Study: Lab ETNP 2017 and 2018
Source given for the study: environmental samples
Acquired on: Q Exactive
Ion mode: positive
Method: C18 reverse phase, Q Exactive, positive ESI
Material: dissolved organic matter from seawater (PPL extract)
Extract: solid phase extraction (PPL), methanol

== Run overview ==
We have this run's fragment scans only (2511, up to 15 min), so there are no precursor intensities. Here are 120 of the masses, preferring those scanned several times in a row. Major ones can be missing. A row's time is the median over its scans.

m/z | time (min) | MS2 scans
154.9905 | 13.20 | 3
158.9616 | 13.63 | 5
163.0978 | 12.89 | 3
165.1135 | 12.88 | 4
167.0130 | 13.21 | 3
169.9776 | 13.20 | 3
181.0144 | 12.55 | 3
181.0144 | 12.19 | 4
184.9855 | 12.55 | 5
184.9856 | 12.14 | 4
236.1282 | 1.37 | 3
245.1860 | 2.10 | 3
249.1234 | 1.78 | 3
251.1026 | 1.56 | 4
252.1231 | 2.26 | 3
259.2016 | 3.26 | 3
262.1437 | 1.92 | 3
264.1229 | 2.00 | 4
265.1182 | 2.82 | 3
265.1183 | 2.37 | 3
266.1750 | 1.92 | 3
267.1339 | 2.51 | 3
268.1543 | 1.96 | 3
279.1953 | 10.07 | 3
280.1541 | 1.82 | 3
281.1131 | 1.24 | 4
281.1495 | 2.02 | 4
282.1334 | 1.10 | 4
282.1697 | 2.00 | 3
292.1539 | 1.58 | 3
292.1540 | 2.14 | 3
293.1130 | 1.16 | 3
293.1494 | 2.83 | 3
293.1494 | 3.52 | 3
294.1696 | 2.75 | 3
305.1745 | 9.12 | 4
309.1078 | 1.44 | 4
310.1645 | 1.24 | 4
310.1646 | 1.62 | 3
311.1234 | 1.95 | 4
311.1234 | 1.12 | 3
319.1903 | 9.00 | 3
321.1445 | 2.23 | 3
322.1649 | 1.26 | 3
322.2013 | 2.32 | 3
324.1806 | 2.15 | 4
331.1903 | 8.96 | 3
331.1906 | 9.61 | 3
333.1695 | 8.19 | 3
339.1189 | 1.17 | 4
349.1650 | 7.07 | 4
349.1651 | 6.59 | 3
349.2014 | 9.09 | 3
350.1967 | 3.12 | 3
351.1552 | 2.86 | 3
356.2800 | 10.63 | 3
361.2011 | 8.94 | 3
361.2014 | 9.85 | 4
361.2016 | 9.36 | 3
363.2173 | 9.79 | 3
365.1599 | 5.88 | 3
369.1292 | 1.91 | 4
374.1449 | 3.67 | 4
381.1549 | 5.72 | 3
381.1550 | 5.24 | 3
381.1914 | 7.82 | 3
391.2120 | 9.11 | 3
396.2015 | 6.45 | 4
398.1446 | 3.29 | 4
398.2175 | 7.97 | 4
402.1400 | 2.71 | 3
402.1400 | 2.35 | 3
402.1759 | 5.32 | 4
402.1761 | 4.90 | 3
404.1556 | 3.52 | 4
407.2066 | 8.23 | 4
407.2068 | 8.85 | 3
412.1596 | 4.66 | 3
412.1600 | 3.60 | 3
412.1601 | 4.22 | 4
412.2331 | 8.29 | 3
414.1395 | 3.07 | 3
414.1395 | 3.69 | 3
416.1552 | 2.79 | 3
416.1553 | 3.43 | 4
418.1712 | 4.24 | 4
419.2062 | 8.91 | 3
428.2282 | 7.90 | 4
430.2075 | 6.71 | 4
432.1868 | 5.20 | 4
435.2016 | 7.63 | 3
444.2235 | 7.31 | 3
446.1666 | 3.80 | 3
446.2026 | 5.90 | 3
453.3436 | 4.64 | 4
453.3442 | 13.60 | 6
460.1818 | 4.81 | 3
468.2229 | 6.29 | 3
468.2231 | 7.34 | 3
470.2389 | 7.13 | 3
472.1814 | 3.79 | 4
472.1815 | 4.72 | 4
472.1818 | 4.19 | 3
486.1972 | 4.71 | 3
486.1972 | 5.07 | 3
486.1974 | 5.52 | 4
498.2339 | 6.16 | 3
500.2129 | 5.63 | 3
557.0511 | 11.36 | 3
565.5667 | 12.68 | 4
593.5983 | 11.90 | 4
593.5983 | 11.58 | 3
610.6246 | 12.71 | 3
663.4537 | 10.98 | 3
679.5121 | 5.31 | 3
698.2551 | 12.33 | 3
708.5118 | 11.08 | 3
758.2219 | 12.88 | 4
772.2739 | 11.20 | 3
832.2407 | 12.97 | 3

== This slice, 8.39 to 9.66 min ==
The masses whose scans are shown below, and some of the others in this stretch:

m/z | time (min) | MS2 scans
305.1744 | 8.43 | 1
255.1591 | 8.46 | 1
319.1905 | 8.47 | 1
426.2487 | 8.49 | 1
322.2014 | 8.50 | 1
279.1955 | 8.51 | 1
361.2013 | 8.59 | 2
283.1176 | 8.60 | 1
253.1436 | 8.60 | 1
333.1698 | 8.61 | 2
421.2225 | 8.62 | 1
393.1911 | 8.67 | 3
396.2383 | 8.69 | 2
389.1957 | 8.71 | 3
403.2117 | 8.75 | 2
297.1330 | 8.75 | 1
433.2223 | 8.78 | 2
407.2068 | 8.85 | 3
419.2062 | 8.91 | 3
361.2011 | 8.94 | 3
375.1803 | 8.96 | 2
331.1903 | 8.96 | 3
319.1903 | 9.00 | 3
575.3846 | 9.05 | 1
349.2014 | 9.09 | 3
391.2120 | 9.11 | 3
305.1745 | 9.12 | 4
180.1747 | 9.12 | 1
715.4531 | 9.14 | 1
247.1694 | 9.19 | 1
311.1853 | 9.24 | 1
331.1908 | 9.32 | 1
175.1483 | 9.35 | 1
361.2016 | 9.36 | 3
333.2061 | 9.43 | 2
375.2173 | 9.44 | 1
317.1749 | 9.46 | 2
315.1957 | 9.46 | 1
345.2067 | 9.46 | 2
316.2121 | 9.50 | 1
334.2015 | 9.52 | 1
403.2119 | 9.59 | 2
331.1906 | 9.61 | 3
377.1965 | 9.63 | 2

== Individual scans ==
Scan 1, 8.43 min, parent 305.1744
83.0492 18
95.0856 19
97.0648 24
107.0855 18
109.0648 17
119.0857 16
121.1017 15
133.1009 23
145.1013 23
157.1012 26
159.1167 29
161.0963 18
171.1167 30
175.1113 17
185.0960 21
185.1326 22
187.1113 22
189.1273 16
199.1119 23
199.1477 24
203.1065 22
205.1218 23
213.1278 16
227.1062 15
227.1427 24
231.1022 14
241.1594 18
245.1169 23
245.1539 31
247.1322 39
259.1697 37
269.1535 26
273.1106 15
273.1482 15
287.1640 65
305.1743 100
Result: Ion formula C18H25O4+; adduct and structure open.
Annotated peaks: 83.0492 = C5H7O+; 95.0856 = C7H11+; 97.0648 = C6H9O+; 107.0855 = C8H11+; 109.0648 = C7H9O+; 119.0857 = C9H11+; 121.1017 = C9H13+; 133.1009 = C10H13+; 145.1013 = C11H13+; 157.1012 = C12H13+; 159.1167 = C12H15+; 161.0963 = C11H13O+; 171.1167 = C13H15+; 175.1113 = C12H15O+; 185.0960 = C13H13O+; 185.1326 = C14H17+; 187.1113 = C13H15O+; 189.1273 = C13H17O+; 199.1119 = C14H15O+; 199.1477 = C15H19+; 203.1065 = C13H15O2+; 205.1218 = C13H17O2+; 213.1278 = C15H17O+ (loss of C3H8O3); 227.1062 = C15H15O2+; 227.1427 = C16H19O+ (loss of C2H6O3); 231.1022 = C14H15O3+ (loss of C4H10O); 241.1594 = C17H21O+ (loss of CH2O2 + H2O); 245.1169 = C15H17O3+ (loss of C3H8O); 245.1539 = C16H21O2+ (loss of C2H4O2); 247.1322 = C15H19O3+ (loss of C3H6O); 259.1697 = C17H23O2+ (loss of CH2O2); 269.1535 = C18H21O2+ (loss of 2 H2O); 273.1482 = C17H21O3+ (loss of CH4O); 287.1640 = C18H23O3+ (loss of H2O); 305.1743 = C18H25O4+ precursor

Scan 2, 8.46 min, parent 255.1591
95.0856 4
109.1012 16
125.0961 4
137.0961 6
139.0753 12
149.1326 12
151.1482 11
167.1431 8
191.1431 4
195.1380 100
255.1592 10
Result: Ion formula C14H23O4+; adduct and structure open.
Annotated peaks: 95.0856 = C7H11+; 109.1012 = C8H13+; 125.0961 = C8H13O+; 137.0961 = C9H13O+; 139.0753 = C8H11O2+; 149.1326 = C11H17+; 151.1482 = C11H19+; 167.1431 = C11H19O+ (loss of C3H4O3); 191.1431 = C13H19O+ (loss of CH2O2 + H2O); 195.1380 = C12H19O2+ (loss of C2H4O2); 255.1592 = C14H23O4+ precursor

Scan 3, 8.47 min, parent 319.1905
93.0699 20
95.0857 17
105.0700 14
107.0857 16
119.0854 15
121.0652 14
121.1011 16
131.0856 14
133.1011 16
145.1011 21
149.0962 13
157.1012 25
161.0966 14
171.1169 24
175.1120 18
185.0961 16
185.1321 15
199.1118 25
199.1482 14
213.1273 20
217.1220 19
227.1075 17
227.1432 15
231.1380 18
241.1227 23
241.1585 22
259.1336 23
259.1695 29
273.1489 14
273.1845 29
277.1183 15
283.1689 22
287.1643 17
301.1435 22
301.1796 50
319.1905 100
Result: Ion formula C19H27O4+; adduct and structure open.
Annotated peaks: 93.0699 = C7H9+; 95.0857 = C7H11+; 105.0700 = C8H9+; 107.0857 = C8H11+; 119.0854 = C9H11+; 121.0652 = C8H9O+; 121.1011 = C9H13+; 131.0856 = C10H11+; 133.1011 = C10H13+; 145.1011 = C11H13+; 149.0962 = C10H13O+; 157.1012 = C12H13+; 161.0966 = C11H13O+; 171.1169 = C13H15+; 175.1120 = C12H15O+; 185.0961 = C13H13O+; 185.1321 = C14H17+; 199.1118 = C14H15O+; 199.1482 = C15H19+; 213.1273 = C15H17O+; 217.1220 = C14H17O2+; 227.1432 = C16H19O+ (loss of C3H8O3); 231.1380 = C15H19O2+ (loss of C4H8O2); 241.1227 = C16H17O2+; 241.1585 = C17H21O+ (loss of C2H6O3); 259.1336 = C16H19O3+ (loss of C3H8O); 259.1695 = C17H23O2+ (loss of C2H4O2); 273.1489 = C17H21O3+ (loss of C2H6O); 273.1845 = C18H25O2+ (loss of CH2O2); 283.1689 = C19H23O2+ (loss of 2 H2O); 287.1643 = C18H23O3+ (loss of CH4O); 301.1796 = C19H25O3+ (loss of H2O); 319.1905 = C19H27O4+ precursor

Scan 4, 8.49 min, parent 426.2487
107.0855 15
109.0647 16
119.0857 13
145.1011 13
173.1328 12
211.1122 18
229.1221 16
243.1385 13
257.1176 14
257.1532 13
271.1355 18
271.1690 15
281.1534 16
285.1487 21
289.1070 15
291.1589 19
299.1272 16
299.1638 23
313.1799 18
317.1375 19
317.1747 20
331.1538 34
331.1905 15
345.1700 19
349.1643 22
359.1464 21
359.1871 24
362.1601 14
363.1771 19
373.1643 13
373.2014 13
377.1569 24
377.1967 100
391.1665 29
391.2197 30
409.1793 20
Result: C22H36NO7+; most likely C22H32O7 as [M+NH4]+. No structure assigned.
Annotated peaks: 107.0855 = C8H11+; 109.0647 = C7H9O+; 119.0857 = C9H11+; 145.1011 = C11H13+; 173.1328 = C13H17+; 211.1122 = C15H15O+; 229.1221 = C15H17O2+; 281.1534 = C19H21O2+; 291.1589 = C17H23O4+; 299.1638 = C19H23O3+; 313.1799 = C20H25O3+; 317.1747 = C19H25O4+; 331.1538 = C19H23O5+; 331.1905 = C20H27O4+; 345.1700 = C20H25O5+; 349.1643 = C19H25O6+; 373.2014 = C22H29O5+ (loss of 2 H2O + NH3); 377.1967 = C21H29O6+

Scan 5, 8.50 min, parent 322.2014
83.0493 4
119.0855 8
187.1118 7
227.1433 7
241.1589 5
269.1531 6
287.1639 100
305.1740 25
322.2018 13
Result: C18H28NO4+; most likely C18H24O4 as [M+NH4]+. No structure assigned.
Possible structures for C18H24O4 [M+NH4]+ (probability): CC1=CC(=O)C(C)(CCC(=O)O)C2C3CC4CC12CC4(C)O3, p=0.14; CC(C=CC1(O)C(C)=C(C2CC2)C(=O)CC1(C)C)=CC(=O)O, p=0.13; C=CCC1=C(C)C(O)(C=CC(C)=CC(=O)O)C(C)(C)CC1=O, p=0.06; CC12CCC34CC3(CC(=O)O)C(=O)CCC4C1(C)CCC2=O, p=0.06; something else, p=0.61
Annotated peaks: 83.0493 = C5H7O+; 119.0855 = C9H11+; 187.1118 = C13H15O+; 227.1433 = C16H19O+; 241.1589 = C17H21O+; 269.1531 = C18H21O2+ (loss of 2 H2O + NH3); 287.1639 = C18H23O3+ (loss of H2O + NH3); 305.1740 = C18H25O4+ (loss of NH3); 322.2018 = C18H28NO4+ precursor

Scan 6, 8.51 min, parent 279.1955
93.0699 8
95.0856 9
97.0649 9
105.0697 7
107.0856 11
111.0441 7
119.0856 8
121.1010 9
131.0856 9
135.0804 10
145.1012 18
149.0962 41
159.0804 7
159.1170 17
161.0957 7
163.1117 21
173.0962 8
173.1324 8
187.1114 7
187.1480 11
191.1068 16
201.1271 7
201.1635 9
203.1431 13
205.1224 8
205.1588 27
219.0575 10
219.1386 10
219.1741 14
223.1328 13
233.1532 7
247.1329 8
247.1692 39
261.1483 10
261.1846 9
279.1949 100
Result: Ion formula C17H27O3+; adduct and structure open.
Annotated peaks: 93.0699 = C7H9+; 95.0856 = C7H11+; 97.0649 = C6H9O+; 105.0697 = C8H9+; 107.0856 = C8H11+; 111.0441 = C6H7O2+; 119.0856 = C9H11+; 121.1010 = C9H13+; 131.0856 = C10H11+; 135.0804 = C9H11O+; 145.1012 = C11H13+; 149.0962 = C10H13O+; 159.1170 = C12H15+; 161.0957 = C11H13O+; 163.1117 = C11H15O+; 173.1324 = C13H17+; 187.1480 = C14H19+ (loss of C3H8O3); 191.1068 = C12H15O2+ (loss of C5H12O); 201.1271 = C14H17O+; 201.1635 = C15H21+ (loss of C2H6O3); 203.1431 = C14H19O+ (loss of C3H8O2); 205.1224 = C13H17O2+ (loss of C4H10O); 205.1588 = C14H21O+ (loss of C3H6O2); 219.1386 = C14H19O2+ (loss of C3H8O); 219.1741 = C15H23O+ (loss of C2H4O2); 223.1328 = C13H19O3+ (loss of C4H8); 233.1532 = C15H21O2+ (loss of C2H6O); 247.1692 = C16H23O2+ (loss of CH4O); 261.1846 = C17H25O2+ (loss of H2O); 279.1949 = C17H27O3+ precursor

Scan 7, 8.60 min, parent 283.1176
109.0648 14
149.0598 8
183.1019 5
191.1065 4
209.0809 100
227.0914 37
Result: C14H19O6+; most likely C14H18O6 as [M+H]+. No structure assigned.
Annotated peaks: 109.0648 = C7H9O+; 149.0598 = C9H9O2+; 183.1019 = C10H15O3+; 191.1065 = C12H15O2+ (loss of C2H4O4); 209.0809 = C11H13O4+ (loss of C3H6O2); 227.0914 = C11H15O5+ (loss of C3H4O)

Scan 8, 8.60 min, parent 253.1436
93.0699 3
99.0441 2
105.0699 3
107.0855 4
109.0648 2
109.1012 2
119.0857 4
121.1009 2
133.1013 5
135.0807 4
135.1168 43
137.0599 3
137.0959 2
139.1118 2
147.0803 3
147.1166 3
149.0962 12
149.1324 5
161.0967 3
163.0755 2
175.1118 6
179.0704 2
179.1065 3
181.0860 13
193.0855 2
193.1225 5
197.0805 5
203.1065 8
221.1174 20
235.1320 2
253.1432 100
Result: C14H21O4+; most likely C14H20O4 as [M+H]+. No structure assigned.
Annotated peaks: 93.0699 = C7H9+; 99.0441 = C5H7O2+; 105.0699 = C8H9+; 107.0855 = C8H11+; 109.0648 = C7H9O+; 109.1012 = C8H13+; 119.0857 = C9H11+; 121.1009 = C9H13+; 133.1013 = C10H13+; 135.0807 = C9H11O+; 135.1168 = C10H15+; 137.0599 = C8H9O2+; 137.0959 = C9H13O+; 139.1118 = C9H15O+; 147.0803 = C10H11O+; 147.1166 = C11H15+; 149.0962 = C10H13O+; 149.1324 = C11H17+; 161.0967 = C11H13O+ (loss of C3H8O3); 163.0755 = C10H11O2+ (loss of C4H10O2); 175.1118 = C12H15O+ (loss of C2H6O3); 179.0704 = C10H11O3+ (loss of C4H10O); 179.1065 = C11H15O2+ (loss of C3H6O2); 181.0860 = C10H13O3+ (loss of C4H8O); 193.0855 = C11H13O3+ (loss of C3H8O); 193.1225 = C12H17O2+ (loss of C2H4O2); 197.0805 = C10H13O4+ (loss of C4H8); 203.1065 = C13H15O2+; 221.1174 = C13H17O3+ (loss of CH4O); 235.1320 = C14H19O3+ (loss of H2O); 253.1432 = C14H21O4+ precursor

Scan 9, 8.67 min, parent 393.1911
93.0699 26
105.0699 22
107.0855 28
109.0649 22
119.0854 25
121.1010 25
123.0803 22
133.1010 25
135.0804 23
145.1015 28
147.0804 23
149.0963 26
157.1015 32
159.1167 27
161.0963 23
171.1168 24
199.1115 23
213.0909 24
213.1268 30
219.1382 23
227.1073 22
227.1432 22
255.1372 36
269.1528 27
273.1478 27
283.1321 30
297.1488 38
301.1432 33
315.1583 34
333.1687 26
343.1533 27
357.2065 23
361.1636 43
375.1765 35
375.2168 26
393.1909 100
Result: C21H29O7+; most likely C21H28O7 as [M+H]+. No structure assigned.
Annotated peaks: 93.0699 = C7H9+; 105.0699 = C8H9+; 107.0855 = C8H11+; 109.0649 = C7H9O+; 119.0854 = C9H11+; 121.1010 = C9H13+; 123.0803 = C8H11O+; 133.1010 = C10H13+; 135.0804 = C9H11O+; 145.1015 = C11H13+; 147.0804 = C10H11O+; 149.0963 = C10H13O+; 157.1015 = C12H13+; 159.1167 = C12H15+; 161.0963 = C11H13O+; 171.1168 = C13H15+; 199.1115 = C14H15O+; 213.0909 = C14H13O2+; 213.1268 = C15H17O+; 219.1382 = C14H19O2+; 227.1073 = C15H15O2+; 227.1432 = C16H19O+; 255.1372 = C17H19O2+; 269.1528 = C18H21O2+; 273.1478 = C17H21O3+; 283.1321 = C18H19O3+; 297.1488 = C19H21O3+; 301.1432 = C18H21O4+ (loss of C3H8O3); 315.1583 = C19H23O4+ (loss of C2H6O3); 333.1687 = C19H25O5+ (loss of C2H4O2); 343.1533 = C20H23O5+; 361.1636 = C20H25O6+ (loss of CH4O); 393.1909 = C21H29O7+ precursor

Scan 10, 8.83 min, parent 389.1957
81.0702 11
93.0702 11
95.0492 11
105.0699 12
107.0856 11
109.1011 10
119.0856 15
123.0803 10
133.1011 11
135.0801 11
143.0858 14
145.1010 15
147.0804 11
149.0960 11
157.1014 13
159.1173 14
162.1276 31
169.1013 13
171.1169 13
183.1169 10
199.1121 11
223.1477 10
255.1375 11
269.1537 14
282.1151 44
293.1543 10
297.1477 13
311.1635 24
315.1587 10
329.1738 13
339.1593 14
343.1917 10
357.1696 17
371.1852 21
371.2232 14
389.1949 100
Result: Ion formula probably C22H29O6+.
Annotated peaks: 81.0702 = C6H9+; 93.0702 = C7H9+; 95.0492 = C6H7O+; 105.0699 = C8H9+; 107.0856 = C8H11+; 109.1011 = C8H13+; 119.0856 = C9H11+; 123.0803 = C8H11O+; 133.1011 = C10H13+; 135.0801 = C9H11O+; 143.0858 = C11H11+; 145.1010 = C11H13+; 147.0804 = C10H11O+; 149.0960 = C10H13O+; 157.1014 = C12H13+; 159.1173 = C12H15+; 169.1013 = C13H13+; 171.1169 = C13H15+; 183.1169 = C14H15+; 199.1121 = C14H15O+; 223.1477 = C17H19+; 255.1375 = C17H19O2+; 269.1537 = C18H21O2+; 293.1543 = C20H21O2+; 297.1477 = C19H21O3+ (loss of C3H8O3); 311.1635 = C20H23O3+ (loss of C2H6O3); 315.1587 = C19H23O4+ (loss of C3H6O2); 329.1738 = C20H25O4+ (loss of C2H4O2); 339.1593 = C21H23O4+; 343.1917 = C21H27O4+ (loss of CH2O2); 357.1696 = C21H25O5+ (loss of CH4O); 371.1852 = C22H27O5+ (loss of H2O); 389.1949 = C22H29O6+ precursor

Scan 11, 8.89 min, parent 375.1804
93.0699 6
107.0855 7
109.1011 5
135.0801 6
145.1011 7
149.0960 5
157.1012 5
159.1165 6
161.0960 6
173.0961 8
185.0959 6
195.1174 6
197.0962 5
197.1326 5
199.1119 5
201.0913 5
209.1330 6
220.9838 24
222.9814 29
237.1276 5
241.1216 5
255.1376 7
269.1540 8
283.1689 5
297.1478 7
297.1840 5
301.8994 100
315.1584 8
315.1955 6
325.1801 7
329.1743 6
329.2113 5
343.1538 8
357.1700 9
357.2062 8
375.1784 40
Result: Ion formula probably C21H27O6+. Some main peaks are unassigned, so the spectrum may be mixed.

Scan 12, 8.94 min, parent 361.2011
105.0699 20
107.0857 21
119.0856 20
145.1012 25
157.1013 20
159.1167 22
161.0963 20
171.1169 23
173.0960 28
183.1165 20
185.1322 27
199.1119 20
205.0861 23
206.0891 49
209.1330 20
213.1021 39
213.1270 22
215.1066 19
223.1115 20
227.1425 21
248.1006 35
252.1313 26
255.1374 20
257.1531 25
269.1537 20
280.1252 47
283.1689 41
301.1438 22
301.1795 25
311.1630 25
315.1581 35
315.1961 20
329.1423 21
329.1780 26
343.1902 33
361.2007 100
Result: Ion formula C21H29O5+; adduct and structure open.
Annotated peaks: 105.0699 = C8H9+; 107.0857 = C8H11+; 119.0856 = C9H11+; 145.1012 = C11H13+; 157.1013 = C12H13+; 159.1167 = C12H15+; 161.0963 = C11H13O+; 171.1169 = C13H15+; 173.0960 = C12H13O+; 183.1165 = C14H15+; 185.1322 = C14H17+; 199.1119 = C14H15O+; 205.0861 = C12H13O3+; 209.1330 = C16H17+; 213.1270 = C15H17O+; 215.1066 = C14H15O2+; 227.1425 = C16H19O+; 255.1374 = C17H19O2+; 257.1531 = C17H21O2+; 269.1537 = C18H21O2+ (loss of C3H8O3); 283.1689 = C19H23O2+ (loss of C2H6O3); 301.1438 = C18H21O4+ (loss of C3H8O); 301.1795 = C19H25O3+ (loss of C2H4O2); 311.1630 = C20H23O3+; 315.1581 = C19H23O4+ (loss of C2H6O); 315.1961 = C20H27O3+ (loss of CH2O2); 343.1902 = C21H27O4+ (loss of H2O); 361.2007 = C21H29O5+ precursor

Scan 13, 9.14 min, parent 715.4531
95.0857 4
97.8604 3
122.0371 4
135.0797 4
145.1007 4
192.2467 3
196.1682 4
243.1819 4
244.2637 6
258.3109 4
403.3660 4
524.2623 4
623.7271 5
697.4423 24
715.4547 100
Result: Mass differences fit H2O to 697.4423. Small ions: 145.1007 C11H13+, 95.0857 C7H11+.

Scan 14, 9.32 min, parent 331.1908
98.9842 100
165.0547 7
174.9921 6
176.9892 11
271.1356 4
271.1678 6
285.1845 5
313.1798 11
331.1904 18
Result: Ion formula C20H27O4+; adduct and structure open. Some main peaks are unassigned, so the spectrum may be mixed.

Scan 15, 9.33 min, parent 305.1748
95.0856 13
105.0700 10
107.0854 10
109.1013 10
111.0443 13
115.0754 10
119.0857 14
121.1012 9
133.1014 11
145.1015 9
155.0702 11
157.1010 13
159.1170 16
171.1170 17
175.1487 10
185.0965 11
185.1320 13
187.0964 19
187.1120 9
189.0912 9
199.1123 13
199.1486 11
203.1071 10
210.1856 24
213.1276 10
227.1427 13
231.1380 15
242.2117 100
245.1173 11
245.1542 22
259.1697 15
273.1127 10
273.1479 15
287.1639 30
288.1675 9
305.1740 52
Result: Ion formula C18H25O4+; adduct and structure open.
Annotated peaks: 95.0856 = C7H11+; 105.0700 = C8H9+; 107.0854 = C8H11+; 109.1013 = C8H13+; 111.0443 = C6H7O2+; 115.0754 = C6H11O2+; 119.0857 = C9H11+; 121.1012 = C9H13+; 133.1014 = C10H13+; 145.1015 = C11H13+; 155.0702 = C8H11O3+; 157.1010 = C12H13+; 159.1170 = C12H15+; 171.1170 = C13H15+; 175.1487 = C13H19+; 185.0965 = C13H13O+; 185.1320 = C14H17+; 187.0964 = C9H15O4+; 187.1120 = C13H15O+; 189.0912 = C12H13O2+; 199.1123 = C14H15O+; 199.1486 = C15H19+; 203.1071 = C13H15O2+; 213.1276 = C15H17O+ (loss of C3H8O3); 227.1427 = C16H19O+ (loss of C2H6O3); 231.1380 = C15H19O2+ (loss of C3H6O2); 245.1173 = C15H17O3+ (loss of C3H8O); 245.1542 = C16H21O2+ (loss of C2H4O2); 259.1697 = C17H23O2+ (loss of CH2O2); 273.1479 = C17H21O3+ (loss of CH4O); 287.1639 = C18H23O3+ (loss of H2O); 305.1740 = C18H25O4+ precursor

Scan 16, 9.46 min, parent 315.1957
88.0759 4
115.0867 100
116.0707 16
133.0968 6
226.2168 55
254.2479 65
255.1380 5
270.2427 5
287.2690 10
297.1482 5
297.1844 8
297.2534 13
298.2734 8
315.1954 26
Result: Ion formula C20H27O3+; adduct and structure open. This scan alone may not settle the call. Some main peaks are unassigned, so the spectrum may be mixed.

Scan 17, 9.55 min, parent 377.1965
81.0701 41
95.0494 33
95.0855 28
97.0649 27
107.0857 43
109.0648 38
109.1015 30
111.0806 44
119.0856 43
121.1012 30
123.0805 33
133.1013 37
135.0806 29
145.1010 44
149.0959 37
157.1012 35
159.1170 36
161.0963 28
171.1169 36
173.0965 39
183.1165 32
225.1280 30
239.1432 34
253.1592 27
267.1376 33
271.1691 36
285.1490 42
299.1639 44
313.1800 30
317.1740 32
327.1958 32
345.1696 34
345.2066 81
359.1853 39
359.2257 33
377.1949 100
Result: Ion formula C21H29O6+; adduct and structure open.
Annotated peaks: 81.0701 = C6H9+; 95.0494 = C6H7O+; 95.0855 = C7H11+; 97.0649 = C6H9O+; 107.0857 = C8H11+; 109.0648 = C7H9O+; 109.1015 = C8H13+; 111.0806 = C7H11O+; 119.0856 = C9H11+; 121.1012 = C9H13+; 123.0805 = C8H11O+; 133.1013 = C10H13+; 135.0806 = C9H11O+; 145.1010 = C11H13+; 149.0959 = C10H13O+; 157.1012 = C12H13+; 159.1170 = C12H15+; 161.0963 = C11H13O+; 171.1169 = C13H15+; 173.0965 = C12H13O+; 183.1165 = C14H15+; 225.1280 = C16H17O+; 239.1432 = C17H19O+; 253.1592 = C18H21O+; 267.1376 = C18H19O2+; 271.1691 = C18H23O2+; 285.1490 = C18H21O3+ (loss of C3H8O3); 299.1639 = C19H23O3+ (loss of C2H6O3); 313.1800 = C20H25O3+ (loss of CH2O2 + H2O); 317.1740 = C19H25O4+ (loss of C2H4O2); 345.1696 = C20H25O5+ (loss of CH4O); 359.1853 = C21H27O5+ (loss of H2O); 377.1949 = C21H29O6+ precursor

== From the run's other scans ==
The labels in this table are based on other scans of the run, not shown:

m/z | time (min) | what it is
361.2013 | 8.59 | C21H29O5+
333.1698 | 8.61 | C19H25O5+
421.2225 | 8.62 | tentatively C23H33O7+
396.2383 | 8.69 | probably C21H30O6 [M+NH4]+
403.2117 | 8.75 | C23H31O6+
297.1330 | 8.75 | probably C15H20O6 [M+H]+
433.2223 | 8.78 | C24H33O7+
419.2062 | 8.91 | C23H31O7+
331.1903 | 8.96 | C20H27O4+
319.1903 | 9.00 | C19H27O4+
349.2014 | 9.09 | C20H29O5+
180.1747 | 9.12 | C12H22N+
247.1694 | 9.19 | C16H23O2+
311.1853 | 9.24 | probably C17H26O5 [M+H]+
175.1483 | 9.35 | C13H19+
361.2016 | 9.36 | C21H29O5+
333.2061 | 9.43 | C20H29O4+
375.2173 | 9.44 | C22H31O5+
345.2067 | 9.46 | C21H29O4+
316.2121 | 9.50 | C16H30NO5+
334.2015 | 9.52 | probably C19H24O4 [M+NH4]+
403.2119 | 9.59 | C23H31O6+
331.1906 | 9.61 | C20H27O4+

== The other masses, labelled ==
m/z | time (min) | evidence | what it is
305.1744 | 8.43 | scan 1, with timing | probably [M+H]+ of the molecule that gives 322.2014 (C18H24O4)
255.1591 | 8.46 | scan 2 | C14H23O4+
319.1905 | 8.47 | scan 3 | C19H27O4+
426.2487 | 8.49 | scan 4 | probably C22H32O7 [M+NH4]+
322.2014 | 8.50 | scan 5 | probably C18H24O4 [M+NH4]+
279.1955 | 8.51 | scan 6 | C17H27O3+
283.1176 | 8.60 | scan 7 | probably C14H18O6 [M+H]+
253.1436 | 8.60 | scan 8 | probably C14H20O4 [M+H]+
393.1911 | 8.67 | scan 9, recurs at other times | probably C21H28O7 [M+H]+ (perhaps background, or a peak's tail)
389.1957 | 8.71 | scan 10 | tentatively C22H29O6+
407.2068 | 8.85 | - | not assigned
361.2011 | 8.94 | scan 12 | C21H29O5+
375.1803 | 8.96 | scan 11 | tentatively C21H27O6+ (the spectrum may be mixed)
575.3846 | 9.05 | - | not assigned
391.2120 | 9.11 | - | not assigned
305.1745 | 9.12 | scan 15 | C18H25O4+
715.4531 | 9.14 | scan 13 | not assigned
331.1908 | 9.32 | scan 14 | probably C20H27O4+ (the spectrum may be mixed)
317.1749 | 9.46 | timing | probably [M+H]+ of the molecule that gives 334.2015 (C19H24O4)
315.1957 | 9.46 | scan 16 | probably C20H27O3+ (the spectrum may be mixed)
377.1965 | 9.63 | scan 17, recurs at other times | C21H29O6+ (perhaps background, or a peak's tail)

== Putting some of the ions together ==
- At 8.50 min, 2 masses probably come from one molecule, C18H24O4: 322.2014 [M+NH4]+ and 305.1744 [M+H]+.
- At 9.52 min, 2 masses probably come from one molecule, C19H24O4: 334.2015 [M+NH4]+ and 317.1749 [M+H]+.